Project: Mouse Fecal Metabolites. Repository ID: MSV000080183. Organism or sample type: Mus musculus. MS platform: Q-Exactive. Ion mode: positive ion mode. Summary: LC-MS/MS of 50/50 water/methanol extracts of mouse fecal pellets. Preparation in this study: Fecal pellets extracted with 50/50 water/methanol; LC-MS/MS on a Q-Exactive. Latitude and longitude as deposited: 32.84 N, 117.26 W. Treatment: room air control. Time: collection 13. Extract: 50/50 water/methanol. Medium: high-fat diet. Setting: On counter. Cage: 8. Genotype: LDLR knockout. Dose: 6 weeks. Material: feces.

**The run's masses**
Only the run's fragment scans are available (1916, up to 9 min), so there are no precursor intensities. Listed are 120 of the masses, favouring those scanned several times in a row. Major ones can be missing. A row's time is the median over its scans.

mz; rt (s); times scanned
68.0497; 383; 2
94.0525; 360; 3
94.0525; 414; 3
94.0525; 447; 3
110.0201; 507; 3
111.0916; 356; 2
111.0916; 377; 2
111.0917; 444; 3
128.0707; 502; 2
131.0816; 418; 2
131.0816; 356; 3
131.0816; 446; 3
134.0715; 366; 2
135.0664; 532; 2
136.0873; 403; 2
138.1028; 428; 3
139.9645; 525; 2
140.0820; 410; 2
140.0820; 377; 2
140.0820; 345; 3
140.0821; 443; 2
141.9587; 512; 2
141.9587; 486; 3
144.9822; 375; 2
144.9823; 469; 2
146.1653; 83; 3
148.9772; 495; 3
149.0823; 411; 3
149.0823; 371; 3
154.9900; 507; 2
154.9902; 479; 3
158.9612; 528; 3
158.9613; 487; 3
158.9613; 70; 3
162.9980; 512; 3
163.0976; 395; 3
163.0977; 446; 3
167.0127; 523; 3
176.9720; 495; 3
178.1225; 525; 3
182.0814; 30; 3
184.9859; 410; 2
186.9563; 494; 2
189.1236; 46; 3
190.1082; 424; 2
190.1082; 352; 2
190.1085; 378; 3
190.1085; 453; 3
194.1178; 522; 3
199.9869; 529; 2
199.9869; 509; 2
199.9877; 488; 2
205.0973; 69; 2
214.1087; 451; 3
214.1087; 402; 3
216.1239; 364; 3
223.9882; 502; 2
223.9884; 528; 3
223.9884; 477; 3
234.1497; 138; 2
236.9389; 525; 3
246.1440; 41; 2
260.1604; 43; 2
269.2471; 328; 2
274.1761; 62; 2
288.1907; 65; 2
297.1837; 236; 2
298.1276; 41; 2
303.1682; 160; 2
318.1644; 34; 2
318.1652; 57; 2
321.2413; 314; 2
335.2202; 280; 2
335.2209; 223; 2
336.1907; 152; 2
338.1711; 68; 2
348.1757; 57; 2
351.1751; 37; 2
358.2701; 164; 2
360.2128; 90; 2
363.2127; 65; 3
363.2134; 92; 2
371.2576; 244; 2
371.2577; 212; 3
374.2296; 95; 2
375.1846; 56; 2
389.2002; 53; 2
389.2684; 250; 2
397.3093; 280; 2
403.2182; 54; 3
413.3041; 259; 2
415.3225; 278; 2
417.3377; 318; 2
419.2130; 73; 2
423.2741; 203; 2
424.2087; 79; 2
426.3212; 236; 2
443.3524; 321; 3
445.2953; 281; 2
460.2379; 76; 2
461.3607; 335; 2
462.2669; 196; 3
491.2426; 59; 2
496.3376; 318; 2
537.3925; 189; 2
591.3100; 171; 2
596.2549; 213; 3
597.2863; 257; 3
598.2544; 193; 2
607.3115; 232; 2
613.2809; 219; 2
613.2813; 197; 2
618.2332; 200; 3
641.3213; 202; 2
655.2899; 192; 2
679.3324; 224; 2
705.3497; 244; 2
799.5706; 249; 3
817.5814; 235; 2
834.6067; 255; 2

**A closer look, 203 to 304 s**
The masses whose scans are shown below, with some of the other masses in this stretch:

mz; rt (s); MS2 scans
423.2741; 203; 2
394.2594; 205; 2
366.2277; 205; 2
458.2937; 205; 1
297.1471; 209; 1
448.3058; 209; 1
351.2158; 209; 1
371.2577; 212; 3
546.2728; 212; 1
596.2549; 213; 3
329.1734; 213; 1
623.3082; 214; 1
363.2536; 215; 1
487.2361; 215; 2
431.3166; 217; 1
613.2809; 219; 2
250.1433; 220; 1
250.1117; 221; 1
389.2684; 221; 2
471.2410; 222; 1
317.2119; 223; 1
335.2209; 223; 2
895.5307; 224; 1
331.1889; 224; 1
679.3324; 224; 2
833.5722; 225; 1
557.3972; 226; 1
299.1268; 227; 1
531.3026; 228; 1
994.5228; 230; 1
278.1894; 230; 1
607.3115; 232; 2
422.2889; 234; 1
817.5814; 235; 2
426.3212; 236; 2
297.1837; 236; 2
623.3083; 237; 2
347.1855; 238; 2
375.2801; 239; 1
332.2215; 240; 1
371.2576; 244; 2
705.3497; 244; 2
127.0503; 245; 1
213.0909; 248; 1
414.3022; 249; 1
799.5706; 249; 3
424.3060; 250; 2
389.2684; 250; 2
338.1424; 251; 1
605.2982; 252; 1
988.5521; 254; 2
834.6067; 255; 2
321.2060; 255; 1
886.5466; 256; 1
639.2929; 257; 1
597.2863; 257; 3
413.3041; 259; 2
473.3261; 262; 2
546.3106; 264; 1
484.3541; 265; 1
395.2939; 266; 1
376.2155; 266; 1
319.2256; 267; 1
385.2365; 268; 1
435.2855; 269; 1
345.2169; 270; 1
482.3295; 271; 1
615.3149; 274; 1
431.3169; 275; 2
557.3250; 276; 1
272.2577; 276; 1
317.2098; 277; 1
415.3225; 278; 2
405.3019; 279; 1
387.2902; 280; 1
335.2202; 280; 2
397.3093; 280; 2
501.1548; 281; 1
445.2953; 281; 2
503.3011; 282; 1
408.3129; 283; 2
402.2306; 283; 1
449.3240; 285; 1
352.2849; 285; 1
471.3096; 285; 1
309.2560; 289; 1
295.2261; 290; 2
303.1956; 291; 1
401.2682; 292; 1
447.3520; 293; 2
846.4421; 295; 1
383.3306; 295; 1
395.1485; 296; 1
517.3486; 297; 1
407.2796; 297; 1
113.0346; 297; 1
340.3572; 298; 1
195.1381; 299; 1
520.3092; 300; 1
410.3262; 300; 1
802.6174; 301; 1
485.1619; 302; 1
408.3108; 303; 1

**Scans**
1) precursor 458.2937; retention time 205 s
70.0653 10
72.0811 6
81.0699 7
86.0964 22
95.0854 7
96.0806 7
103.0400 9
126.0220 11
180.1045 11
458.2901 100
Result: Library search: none. No formula scored well. Fragments with one fitting formula: 96.0806 C6H10N+, 95.0854 C7H11+, 86.0964 C5H12N+, 81.0699 C6H9+, 72.0811 C4H10N+, 70.0653 C4H8N+.

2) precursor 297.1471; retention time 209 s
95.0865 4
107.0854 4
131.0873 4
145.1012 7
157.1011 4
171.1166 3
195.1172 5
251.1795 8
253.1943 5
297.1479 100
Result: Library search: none. No formula scored well. Fragments with one fitting formula: 171.1166 C13H15+, 157.1011 C12H13+, 145.1012 C11H13+, 107.0854 C8H11+, 95.0865 C7H11+.

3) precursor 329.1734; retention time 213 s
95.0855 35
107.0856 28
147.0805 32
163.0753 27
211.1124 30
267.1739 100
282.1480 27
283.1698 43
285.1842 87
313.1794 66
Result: Ion formula C20H25O4+; adduct and structure open.
Annotated peaks: 95.0855 = C7H11+; 107.0856 = C8H11+; 147.0805 = C10H11O+; 163.0753 = C10H11O2+; 211.1124 = C15H15O+; 267.1739 = C19H23O+ (loss of CH2O3); 283.1698 = C19H23O2+ (loss of CH2O2); 285.1842 = C19H25O2+ (loss of CO2)

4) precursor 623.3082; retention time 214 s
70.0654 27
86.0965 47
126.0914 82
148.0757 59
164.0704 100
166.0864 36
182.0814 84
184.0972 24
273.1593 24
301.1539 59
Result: Ion formula probably C33H43N4O8+. This spectrum alone may not be enough to confirm it.
Annotated peaks: 70.0654 = C4H8N+; 86.0965 = C5H12N+; 126.0914 = C7H12NO+; 148.0757 = C9H10NO+; 164.0704 = C9H10NO2+; 166.0864 = C9H12NO2+; 182.0814 = C9H12NO3+; 184.0972 = C9H14NO3+; 273.1593 = C16H21N2O2+; 301.1539 = C17H21N2O3+

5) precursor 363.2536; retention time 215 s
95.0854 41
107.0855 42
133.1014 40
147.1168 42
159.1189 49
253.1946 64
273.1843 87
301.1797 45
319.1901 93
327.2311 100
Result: Ion formula C22H35O4+; adduct and structure open. Class: Steroids and steroid derivatives.
Annotated peaks: 95.0854 = C7H11+; 107.0855 = C8H11+; 133.1014 = C10H13+; 147.1168 = C11H15+; 253.1946 = C19H25+; 273.1843 = C18H25O2+ (loss of C4H10O2); 301.1797 = C19H25O3+; 319.1901 = C19H27O4+ (loss of C3H8); 327.2311 = C22H31O2+ (loss of 2 H2O)

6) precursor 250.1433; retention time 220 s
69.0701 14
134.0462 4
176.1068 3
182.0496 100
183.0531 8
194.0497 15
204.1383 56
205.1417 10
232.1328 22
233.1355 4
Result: Ion formula C14H20NO3+; adduct and structure open.

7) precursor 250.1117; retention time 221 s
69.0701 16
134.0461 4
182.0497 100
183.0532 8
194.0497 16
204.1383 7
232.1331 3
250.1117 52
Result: Ion formula C11H16N5S+; adduct and structure open. Class: Imidazopyrimidines.
Annotated peaks: 69.0701 = C5H9+; 182.0497 = C6H8N5S+ (loss of C5H8); 194.0497 = C7H8N5S+ (loss of C4H8); 250.1117 = C11H16N5S+ (precursor)

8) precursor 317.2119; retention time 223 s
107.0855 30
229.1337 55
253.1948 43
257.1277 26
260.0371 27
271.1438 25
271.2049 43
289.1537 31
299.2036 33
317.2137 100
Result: Ion formula C20H29O3+; adduct and structure open.
Annotated peaks: 107.0855 = C8H11+; 253.1948 = C19H25+ (loss of CH2O2 + H2O); 271.2049 = C19H27O+ (loss of CH2O2); 317.2137 = C20H29O3+ (precursor)

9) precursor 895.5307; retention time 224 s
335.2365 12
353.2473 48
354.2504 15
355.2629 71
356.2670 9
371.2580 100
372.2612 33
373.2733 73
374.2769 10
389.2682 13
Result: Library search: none. No formula scored well.

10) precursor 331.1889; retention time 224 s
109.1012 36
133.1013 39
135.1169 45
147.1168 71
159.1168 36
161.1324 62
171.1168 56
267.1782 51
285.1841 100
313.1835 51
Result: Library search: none. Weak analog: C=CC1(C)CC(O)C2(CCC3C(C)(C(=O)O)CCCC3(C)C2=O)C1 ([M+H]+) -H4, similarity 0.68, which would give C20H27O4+. Ranked ion formulas (unconfirmed): C20H27O4+ 0.61. The first would be C20H26O4 as [M+H]+. Assuming C20H27O4+: peaks explained: 285.1841 C19H25O2+, 171.1168 C13H15+, 161.1324 C12H17+, 159.1168 C12H15+, 147.1168 C11H15+, 135.1169 C10H15+, 133.1013 C10H13+, 109.1012 C8H13+. Neutral losses: CH2O2 to 285.1841.

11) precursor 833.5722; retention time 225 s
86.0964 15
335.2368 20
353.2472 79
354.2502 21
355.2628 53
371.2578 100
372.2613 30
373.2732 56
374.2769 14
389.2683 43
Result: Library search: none. No formula scored well. Fragments with one fitting formula: 86.0964 C5H12N+.

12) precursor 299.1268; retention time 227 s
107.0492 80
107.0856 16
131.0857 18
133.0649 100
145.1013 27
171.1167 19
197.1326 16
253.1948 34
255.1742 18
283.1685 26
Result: [M+H]+ of C18H18O4, probably Enterolactone, O=C1OCC(Cc2cccc(O)c2)C1Cc1cccc(O)c1. Class: Furanoid lignans.
Structure candidates for C18H18O4 [M+H]+, most likely first: Enterolactone, O=C1OCC(Cc2cccc(O)c2)C1Cc1cccc(O)c1 0.74; 4,5-bis[(3-hydroxyphenyl)methyl]oxolan-3-one, O=C1COC(Cc2cccc(O)c2)C1Cc1cccc(O)c1 0.04; something else 0.22
Annotated peaks: 107.0492 = C7H7O+ (piece *Cc1cccc(O)c1); 107.0856 = C8H11+; 131.0857 = C10H11+; 133.0649 = C9H9O+; 145.1013 = C11H13+; 171.1167 = C13H15+; 197.1326 = C15H17+

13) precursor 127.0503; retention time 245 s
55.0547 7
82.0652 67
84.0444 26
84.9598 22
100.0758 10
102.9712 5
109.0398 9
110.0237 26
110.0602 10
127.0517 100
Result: Ion formula C5H7N2O2+; adduct and structure open.

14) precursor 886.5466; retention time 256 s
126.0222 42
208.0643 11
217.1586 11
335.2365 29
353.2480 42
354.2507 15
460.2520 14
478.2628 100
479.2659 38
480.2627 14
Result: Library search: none. No formula scored well.

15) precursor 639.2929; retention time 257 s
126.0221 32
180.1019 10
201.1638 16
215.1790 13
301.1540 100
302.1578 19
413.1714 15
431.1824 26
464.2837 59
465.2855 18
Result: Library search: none. No formula scored well.

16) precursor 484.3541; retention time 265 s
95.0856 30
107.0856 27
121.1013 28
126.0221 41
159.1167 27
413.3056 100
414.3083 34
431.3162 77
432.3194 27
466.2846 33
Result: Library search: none. No formula scored well. Fragments with one fitting formula: 159.1167 C12H15+, 121.1013 C9H13+, 107.0856 C8H11+, 95.0856 C7H11+.

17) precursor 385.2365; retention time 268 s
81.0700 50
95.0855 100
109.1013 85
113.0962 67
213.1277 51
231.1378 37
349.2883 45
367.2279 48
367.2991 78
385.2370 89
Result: C24H33O4+; most likely C24H32O4 as [M+H]+. No structure assigned.
Structure candidates for C24H32O4 [M+H]+, most likely first: Resibufogenin, CC12CCC(O)CC1CCC1C2CCC2(C)C(c3ccc(=O)oc3)CC3OC312 0.07; CC(CCC(=O)O)C1CCC2C3C=CC4=CC(=O)CCC4(C)C3CC(=O)C12C 0.04; something else 0.89
Annotated peaks: 81.0700 = C6H9+; 95.0855 = C7H11+; 109.1013 = C8H13+; 113.0962 = C7H13O+; 213.1277 = C15H17O+; 231.1378 = C15H19O2+; 367.2279 = C24H31O3+ (loss of H2O); 385.2370 = C24H33O4+ (precursor)

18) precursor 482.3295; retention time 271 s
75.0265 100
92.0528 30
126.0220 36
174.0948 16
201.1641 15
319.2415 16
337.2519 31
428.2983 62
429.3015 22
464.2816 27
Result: Tentatively CSCCNC(=O)CCC(C)C1CCC2C3C(O)C(O)C4CC(O)CCC4(C)C3CCC12C (C27H47NO4S, [M+H]+). Class: Steroids and steroid derivatives.
Structure candidates for C27H47NO4S [M+H]+, most likely first: CSCCNC(=O)CCC(C)C1CCC2C3C(O)C(O)C4CC(O)CCC4(C)C3CCC12C 0.51; CSCCNC(=O)CCC(C)C1CCC2C3C(O)CC4CC(O)CCC4(C)C3CC(O)C12C 0.17; something else 0.32
Annotated peaks: 75.0265 = C3H7S+; 92.0528 = C3H10NS+; 126.0220 = C2H8NO3S+; 174.0948 = C8H16NOS+; 201.1641 = C15H21+; 319.2415 = C24H31+; 337.2519 = C24H33O+; 428.2983 = C27H42NOS+ (loss of 3 H2O)

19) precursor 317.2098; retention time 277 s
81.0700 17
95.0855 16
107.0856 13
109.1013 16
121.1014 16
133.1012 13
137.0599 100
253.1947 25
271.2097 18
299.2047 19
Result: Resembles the [M+H]+ spectrum of Normethandrone (CC1(O)CCC2C3CCC4=CC(=O)CCC4C3CCC21C, m/z 289.2162); the precursor differs by +CO. That gives C20H28O3 ([M+H]+). The link is tentative.
Annotated peaks: 81.0700 = C6H9+; 95.0855 = C7H11+; 107.0856 = C8H11+; 109.1013 = C8H13+; 121.1014 = C9H13+; 133.1012 = C10H13+; 137.0599 = C8H9O2+; 253.1947 = C19H25+ (loss of CH2O2 + H2O)

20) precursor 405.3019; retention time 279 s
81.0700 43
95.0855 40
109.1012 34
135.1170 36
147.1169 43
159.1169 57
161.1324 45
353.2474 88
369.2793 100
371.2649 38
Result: Ion formula C25H41O4+; adduct and structure open. Class: Steroids and steroid derivatives.
Annotated peaks: 81.0700 = C6H9+; 95.0855 = C7H11+; 109.1012 = C8H13+; 135.1170 = C10H15+; 147.1169 = C11H15+; 159.1169 = C12H15+; 161.1324 = C12H17+; 353.2474 = C24H33O2+; 369.2793 = C25H37O2+ (loss of 2 H2O)

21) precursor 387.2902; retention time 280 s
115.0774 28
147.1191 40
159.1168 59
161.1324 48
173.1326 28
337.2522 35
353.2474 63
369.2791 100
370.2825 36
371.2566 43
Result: Ion formula C25H39O3+; adduct and structure open. Class: Steroids and steroid derivatives.
Annotated peaks: 159.1168 = C12H15+; 161.1324 = C12H17+; 173.1326 = C13H17+; 337.2522 = C24H33O+; 353.2474 = C24H33O2+; 369.2791 = C25H37O2+ (loss of H2O); 371.2566 = C24H35O3+ (loss of CH4)

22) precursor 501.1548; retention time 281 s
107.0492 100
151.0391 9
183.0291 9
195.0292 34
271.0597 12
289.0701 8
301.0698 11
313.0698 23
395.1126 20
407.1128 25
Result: C29H25O8+; most likely C29H24O8 as [M+H]+. No structure assigned. Class: Diarylheptanoids.
Structure candidates for C29H24O8 [M+H]+, most likely first: gericudranin D, O=C1c2c(O)c(Cc3ccc(O)cc3)c(O)c(Cc3ccc(O)cc3)c2OC(c2ccc(O)cc2)C1O 0.13; something else 0.87
Annotated peaks: 107.0492 = C7H7O+; 151.0391 = C8H7O3+; 183.0291 = C8H7O5+; 195.0292 = C9H7O5+; 271.0597 = C15H11O5+; 289.0701 = C15H13O6+; 301.0698 = C16H13O6+; 313.0698 = C17H13O6+; 395.1126 = C22H19O7+; 407.1128 = C23H19O7+ (loss of C6H6O)

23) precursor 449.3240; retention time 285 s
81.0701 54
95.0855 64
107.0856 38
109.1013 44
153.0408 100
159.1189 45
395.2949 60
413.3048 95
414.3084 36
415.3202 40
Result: Ion formula C27H45O5+; adduct and structure open. Class: Steroids and steroid derivatives.
Annotated peaks: 81.0701 = C6H9+; 95.0855 = C7H11+; 107.0856 = C8H11+; 109.1013 = C8H13+; 395.2949 = C27H39O2+ (loss of 3 H2O); 413.3048 = C27H41O3+ (loss of 2 H2O)

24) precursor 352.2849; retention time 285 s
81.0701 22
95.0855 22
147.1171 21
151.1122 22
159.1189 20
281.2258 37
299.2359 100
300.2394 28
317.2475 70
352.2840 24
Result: C21H38NO3+; most likely C21H34O3 as [M+NH4]+. No structure assigned. Class: Steroids and steroid derivatives.
Structure candidates for C21H34O3 [M+NH4]+, most likely first: 5alpha-pregnan-3alpha,11beta-diol-20-one, CC(=O)C1CCC2C3CCC4CC(O)CCC4(C)C3C(O)CC12C 0.14; CC(=O)C1CCC2C3CC(O)C4CC(O)CCC4(C)C3CCC12C 0.10; 3alpha,12alpha-Dihydroxy-5beta-pregnan-20-one, CC(=O)C1CCC2C3CCC4CC(O)CCC4(C)C3CC(O)C12C 0.04; CC(=O)C1(O)CCC2C3CCC4CC(O)CCC4(C)C3CCC21C 0.04; something else 0.68
Annotated peaks: 81.0701 = C6H9+; 95.0855 = C7H11+; 147.1171 = C11H15+; 151.1122 = C10H15O+; 281.2258 = C21H29+; 299.2359 = C21H31O+ (loss of 2 H2O + NH3); 317.2475 = C21H33O2+ (loss of H2O + NH3); 352.2840 = C21H38NO3+ (precursor)

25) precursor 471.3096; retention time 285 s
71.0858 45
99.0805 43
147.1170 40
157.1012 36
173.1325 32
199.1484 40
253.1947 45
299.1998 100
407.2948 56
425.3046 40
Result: Ion formula C29H43O5+; adduct and structure open.
Annotated peaks: 71.0858 = C5H11+; 99.0805 = C6H11O+; 147.1170 = C11H15+; 157.1012 = C12H13+; 173.1325 = C13H17+; 199.1484 = C15H19+; 253.1947 = C19H25+; 299.1998 = C20H27O2+; 407.2948 = C28H39O2+ (loss of CH2O2 + H2O); 425.3046 = C28H41O3+ (loss of CH2O2)

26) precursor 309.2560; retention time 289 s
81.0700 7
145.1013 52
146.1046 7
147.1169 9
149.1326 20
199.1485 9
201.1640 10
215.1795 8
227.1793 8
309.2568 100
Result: Ion formula C23H33+; adduct and structure open. Possibly formed in the source.
Annotated peaks: 81.0700 = C6H9+; 145.1013 = C11H13+; 147.1169 = C11H15+; 149.1326 = C11H17+; 199.1485 = C15H19+; 201.1640 = C15H21+; 215.1795 = C16H23+ (loss of C7H10); 227.1793 = C17H23+ (loss of C6H10); 309.2568 = C23H33+ (precursor)

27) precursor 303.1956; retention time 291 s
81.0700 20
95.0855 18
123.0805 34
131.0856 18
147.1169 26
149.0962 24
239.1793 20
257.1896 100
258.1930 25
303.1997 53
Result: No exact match. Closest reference: a known compound, C=C1CCC2C(C)(C(=O)O)CCCC2(C)C1CCC(=CCO)CO ([M+H-H2O]+ 319.2268), shifted by -16.0313 (-CH4). That gives C19H27O3+. The scaffold is a hypothesis.
Annotated peaks: 81.0700 = C6H9+; 95.0855 = C7H11+; 131.0856 = C10H11+; 147.1169 = C11H15+; 149.0962 = C10H13O+; 239.1793 = C18H23+ (loss of CH2O2 + H2O); 257.1896 = C18H25O+ (loss of CH2O2)

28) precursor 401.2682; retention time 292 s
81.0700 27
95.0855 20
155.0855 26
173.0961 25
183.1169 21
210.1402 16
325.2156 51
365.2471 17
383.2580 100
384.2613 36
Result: Ion formula C25H37O4+; adduct and structure open.
Structure candidates for C25H36O4 [M+H]+, most likely first: Neocyclocitrinol C, CC(=CC(O)C(C)O)C1CCC2C3=CC(=O)C4CC(=CCC(O)C4)C3CCC12C 0.10; Cyclocitrinol, CC(O)C=CC(C)(O)C1CCC2C3=CC(=O)C4CC(=CCC(O)C4)C3CCC21C 0.09; Isocyclocitrinol B, CC=CC(O)C(C)(O)C1CCC2C3=CC(=O)C4CC(=CCC(O)C4)C3CCC21C 0.05; something else 0.76
Annotated peaks: 81.0700 = C6H9+; 95.0855 = C7H11+; 155.0855 = C12H11+; 173.0961 = C12H13O+; 183.1169 = C14H15+; 210.1402 = C16H18+•; 325.2156 = C22H29O2+ (loss of C3H8O2); 365.2471 = C25H33O2+ (loss of 2 H2O); 383.2580 = C25H35O3+ (loss of H2O)

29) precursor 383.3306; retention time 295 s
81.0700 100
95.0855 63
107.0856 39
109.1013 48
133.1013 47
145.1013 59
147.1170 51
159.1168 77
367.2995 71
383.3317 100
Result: The ion is best explained as C27H43O+.
Annotated peaks: 81.0700 = C6H9+; 95.0855 = C7H11+; 107.0856 = C8H11+; 109.1013 = C8H13+; 133.1013 = C10H13+; 145.1013 = C11H13+; 147.1170 = C11H15+; 159.1168 = C12H15+; 367.2995 = C26H39O+ (loss of CH4); 383.3317 = C27H43O+ (precursor)

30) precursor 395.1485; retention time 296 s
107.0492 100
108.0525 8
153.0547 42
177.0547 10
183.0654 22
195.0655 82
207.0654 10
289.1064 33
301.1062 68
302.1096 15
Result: C23H23O6+; most likely C23H22O6 as [M+H]+. No structure assigned. Class: Diarylheptanoids.
Structure candidates for C23H22O6 [M+H]+, most likely first: COc1cc(O)c(Cc2ccccc2O)c(O)c1C(=O)CCc1ccc(O)cc1 0.47; something else 0.53
Annotated peaks: 107.0492 = C7H7O+; 153.0547 = C8H9O3+; 177.0547 = C10H9O3+; 183.0654 = C9H11O4+; 195.0655 = C10H11O4+; 207.0654 = C11H11O4+; 289.1064 = C16H17O5+; 301.1062 = C17H17O5+ (loss of C6H6O)

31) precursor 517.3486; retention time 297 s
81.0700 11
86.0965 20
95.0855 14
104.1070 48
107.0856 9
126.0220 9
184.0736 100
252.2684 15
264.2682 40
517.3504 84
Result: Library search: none. No formula scored well. Fragments with one fitting formula: 107.0856 C8H11+, 104.1070 C5H14NO+, 95.0855 C7H11+, 86.0965 C5H12N+, 81.0700 C6H9+.

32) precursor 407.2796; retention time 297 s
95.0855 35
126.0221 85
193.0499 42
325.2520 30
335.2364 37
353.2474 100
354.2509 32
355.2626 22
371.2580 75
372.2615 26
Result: C24H39O5+; most likely C24H38O5 as [M+H]+. No structure assigned. Class: Steroids and steroid derivatives.
Annotated peaks: 95.0855 = C7H11+; 193.0499 = C10H9O4+; 325.2520 = C23H33O+; 335.2364 = C24H31O+; 353.2474 = C24H33O2+ (loss of 3 H2O); 371.2580 = C24H35O3+ (loss of 2 H2O)

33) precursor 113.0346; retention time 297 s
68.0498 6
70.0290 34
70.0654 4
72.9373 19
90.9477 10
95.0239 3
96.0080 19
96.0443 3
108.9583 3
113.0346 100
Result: [M+H]+ of C4H4N2O2, probably Uracil, O=c1cc[nH]c(=O)[nH]1.
Structure candidates for C4H4N2O2 [M+H]+, most likely first: Uracil, O=c1cc[nH]c(=O)[nH]1 0.77; something else 0.23
Annotated peaks: 70.0290 = C3H4NO+ (loss of HNCO); 95.0239 = C4H3N2O+ (loss of H2O); 96.0080 = C4H2NO2+ (loss of NH3); 113.0346 = C4H5N2O2+ (precursor)

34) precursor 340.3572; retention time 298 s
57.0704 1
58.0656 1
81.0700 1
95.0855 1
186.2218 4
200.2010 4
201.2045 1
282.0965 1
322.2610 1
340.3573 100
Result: Ion formula C22H46NO+; adduct and structure open.
Annotated peaks: 57.0704 = C4H9+; 58.0656 = C3H8N+; 81.0700 = C6H9+; 95.0855 = C7H11+; 186.2218 = C12H28N+; 200.2010 = C12H26NO+; 340.3573 = C22H46NO+ (precursor)

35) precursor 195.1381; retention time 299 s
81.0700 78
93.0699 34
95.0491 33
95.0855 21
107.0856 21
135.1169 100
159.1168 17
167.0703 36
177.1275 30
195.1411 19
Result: Ion formula C12H19O2+; adduct and structure open.
Annotated peaks: 81.0700 = C6H9+; 93.0699 = C7H9+; 95.0491 = C6H7O+; 95.0855 = C7H11+; 107.0856 = C8H11+ (loss of C4H8O2); 135.1169 = C10H15+ (loss of C2H4O2); 159.1168 = C12H15+ (loss of 2 H2O); 177.1275 = C12H17O+ (loss of H2O)

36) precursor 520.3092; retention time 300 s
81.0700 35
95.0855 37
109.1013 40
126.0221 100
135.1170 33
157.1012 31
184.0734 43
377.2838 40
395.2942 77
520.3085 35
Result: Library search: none. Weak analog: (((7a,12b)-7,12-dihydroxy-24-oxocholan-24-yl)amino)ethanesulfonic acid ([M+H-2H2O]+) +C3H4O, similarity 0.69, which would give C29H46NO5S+. Ranked ion formulas (unconfirmed): C29H46NO5S+ 0.77. Assuming C29H46NO5S+: fragment formulas: 395.2942 C27H39O2+, 377.2838 C27H37O+, 157.1012 C12H13+, 135.1170 C10H15+, 126.0221 C2H8NO3S+, 109.1013 C8H13+, 95.0855 C7H11+, 81.0700 C6H9+.

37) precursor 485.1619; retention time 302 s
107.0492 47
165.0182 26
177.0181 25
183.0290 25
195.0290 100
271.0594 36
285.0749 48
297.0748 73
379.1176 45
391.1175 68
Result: C29H25O7+; most likely C29H24O7 as [M+H]+. No structure assigned. Class: Diarylheptanoids.
Annotated peaks: 107.0492 = C7H7O+; 165.0182 = C8H5O4+; 177.0181 = C9H5O4+; 183.0290 = C8H7O5+; 195.0290 = C9H7O5+; 271.0594 = C15H11O5+; 285.0749 = C16H13O5+; 297.0748 = C17H13O5+; 379.1176 = C22H19O6+; 391.1175 = C23H19O6+ (loss of C6H6O)

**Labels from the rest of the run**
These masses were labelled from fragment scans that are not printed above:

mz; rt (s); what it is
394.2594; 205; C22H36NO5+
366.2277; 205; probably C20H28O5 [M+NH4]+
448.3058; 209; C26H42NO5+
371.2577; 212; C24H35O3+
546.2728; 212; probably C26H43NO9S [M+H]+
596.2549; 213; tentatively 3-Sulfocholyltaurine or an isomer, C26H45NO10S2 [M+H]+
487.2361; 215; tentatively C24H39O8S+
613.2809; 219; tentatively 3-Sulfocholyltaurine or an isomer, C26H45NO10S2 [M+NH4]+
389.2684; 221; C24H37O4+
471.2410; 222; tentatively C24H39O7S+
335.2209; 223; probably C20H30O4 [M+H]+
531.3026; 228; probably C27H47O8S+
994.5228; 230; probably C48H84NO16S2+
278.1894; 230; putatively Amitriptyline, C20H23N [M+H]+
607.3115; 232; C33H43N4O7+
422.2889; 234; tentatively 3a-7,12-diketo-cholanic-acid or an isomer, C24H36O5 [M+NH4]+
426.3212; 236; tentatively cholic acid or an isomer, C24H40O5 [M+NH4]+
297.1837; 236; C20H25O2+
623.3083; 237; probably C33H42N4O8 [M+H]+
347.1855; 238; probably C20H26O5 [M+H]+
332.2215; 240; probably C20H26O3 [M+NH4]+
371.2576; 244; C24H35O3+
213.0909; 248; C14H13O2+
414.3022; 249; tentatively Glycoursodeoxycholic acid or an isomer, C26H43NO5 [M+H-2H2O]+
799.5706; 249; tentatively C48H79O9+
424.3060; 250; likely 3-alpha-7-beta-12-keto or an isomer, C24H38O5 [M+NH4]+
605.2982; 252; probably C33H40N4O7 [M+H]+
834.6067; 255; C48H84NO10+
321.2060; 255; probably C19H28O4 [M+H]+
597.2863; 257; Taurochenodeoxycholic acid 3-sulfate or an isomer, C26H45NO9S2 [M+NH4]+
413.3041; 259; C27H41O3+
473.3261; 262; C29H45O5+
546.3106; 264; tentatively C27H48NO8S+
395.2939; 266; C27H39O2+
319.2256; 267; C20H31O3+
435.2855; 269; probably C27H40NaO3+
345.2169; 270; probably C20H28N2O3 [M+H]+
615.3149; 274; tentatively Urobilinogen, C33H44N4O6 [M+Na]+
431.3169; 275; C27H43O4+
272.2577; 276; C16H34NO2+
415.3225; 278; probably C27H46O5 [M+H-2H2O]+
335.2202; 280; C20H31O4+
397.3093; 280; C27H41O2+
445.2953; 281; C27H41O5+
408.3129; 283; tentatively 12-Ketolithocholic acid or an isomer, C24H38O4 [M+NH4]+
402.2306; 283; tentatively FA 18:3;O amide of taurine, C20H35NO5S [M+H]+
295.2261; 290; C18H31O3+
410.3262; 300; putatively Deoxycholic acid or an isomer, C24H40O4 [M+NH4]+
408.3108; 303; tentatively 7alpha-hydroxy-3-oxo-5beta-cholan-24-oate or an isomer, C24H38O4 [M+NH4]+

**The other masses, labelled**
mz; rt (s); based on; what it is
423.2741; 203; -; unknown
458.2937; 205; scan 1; unknown
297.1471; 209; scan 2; unknown
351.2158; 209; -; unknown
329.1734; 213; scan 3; C20H25O4+
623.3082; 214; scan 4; tentatively C33H43N4O8+
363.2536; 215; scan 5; C22H35O4+
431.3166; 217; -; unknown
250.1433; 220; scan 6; probably C14H20NO3+
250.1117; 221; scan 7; C11H16N5S+
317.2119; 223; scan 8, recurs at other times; C20H29O3+ (perhaps background, or a peak's tail)
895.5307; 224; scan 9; unknown
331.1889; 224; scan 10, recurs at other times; unknown (perhaps background, or a peak's tail)
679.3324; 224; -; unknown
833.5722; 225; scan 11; unknown
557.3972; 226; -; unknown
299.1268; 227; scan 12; likely Enterolactone, C18H18O4 [M+H]+
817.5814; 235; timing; probably [2M+H]+ of the molecule that gives 426.3212 (tentatively cholic acid or an isomer)
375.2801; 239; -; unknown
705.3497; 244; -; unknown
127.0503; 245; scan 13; probably C5H7N2O2+
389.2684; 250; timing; probably [M+H-H2O]+ of the molecule that gives 424.3060 (likely 3-alpha-7-beta-12-keto or an isomer)
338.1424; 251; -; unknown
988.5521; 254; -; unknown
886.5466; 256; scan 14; unknown
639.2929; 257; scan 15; unknown
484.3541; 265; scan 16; unknown
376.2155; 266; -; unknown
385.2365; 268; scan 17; probably C24H32O4 [M+H]+
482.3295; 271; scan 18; tentatively CSCCNC(=O)CCC(C)C1CCC2C3C(O)C(O)C4CC(O)CCC4(C)C3CCC12C, C27H47NO4S [M+H]+
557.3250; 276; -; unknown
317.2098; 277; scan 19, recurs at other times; probably C20H28O3 [M+H]+ (perhaps background, or a peak's tail)
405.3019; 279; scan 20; C25H41O4+
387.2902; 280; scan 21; C25H39O3+
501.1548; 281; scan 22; probably C29H24O8 [M+H]+
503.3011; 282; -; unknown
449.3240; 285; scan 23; C27H45O5+
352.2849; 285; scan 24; probably C21H34O3 [M+NH4]+
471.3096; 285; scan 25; C29H43O5+
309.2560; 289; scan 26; probably C23H33+
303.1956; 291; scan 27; C19H27O3+
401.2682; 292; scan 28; C25H37O4+
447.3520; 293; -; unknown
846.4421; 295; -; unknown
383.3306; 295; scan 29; C27H43O+
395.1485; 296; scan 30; probably C23H22O6 [M+H]+
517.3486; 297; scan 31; unknown
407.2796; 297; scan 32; probably C24H38O5 [M+H]+
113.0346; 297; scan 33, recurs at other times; likely Uracil, C4H4N2O2 [M+H]+ (perhaps background, or a peak's tail)
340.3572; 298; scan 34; C22H46NO+
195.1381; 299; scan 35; C12H19O2+
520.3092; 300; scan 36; unknown
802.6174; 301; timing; probably [2M+NH4]+ of the molecule that gives 410.3262 (putatively Deoxycholic acid or an isomer)
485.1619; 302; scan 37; probably C29H24O7 [M+H]+

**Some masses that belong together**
- At 236 s, 2 masses probably come from one molecule, tentatively cholic acid or an isomer (C24H40O5): 426.3212 [M+NH4]+ and 817.5814 [2M+H]+.
- At 250 s, 2 masses probably come from one molecule, likely 3-alpha-7-beta-12-keto or an isomer (C24H38O5): 424.3060 [M+NH4]+ and 389.2684 [M+H-H2O]+.
- At 300 s, 2 masses probably come from one molecule, putatively Deoxycholic acid or an isomer (C24H40O4): 410.3262 [M+NH4]+ and 802.6174 [2M+NH4]+.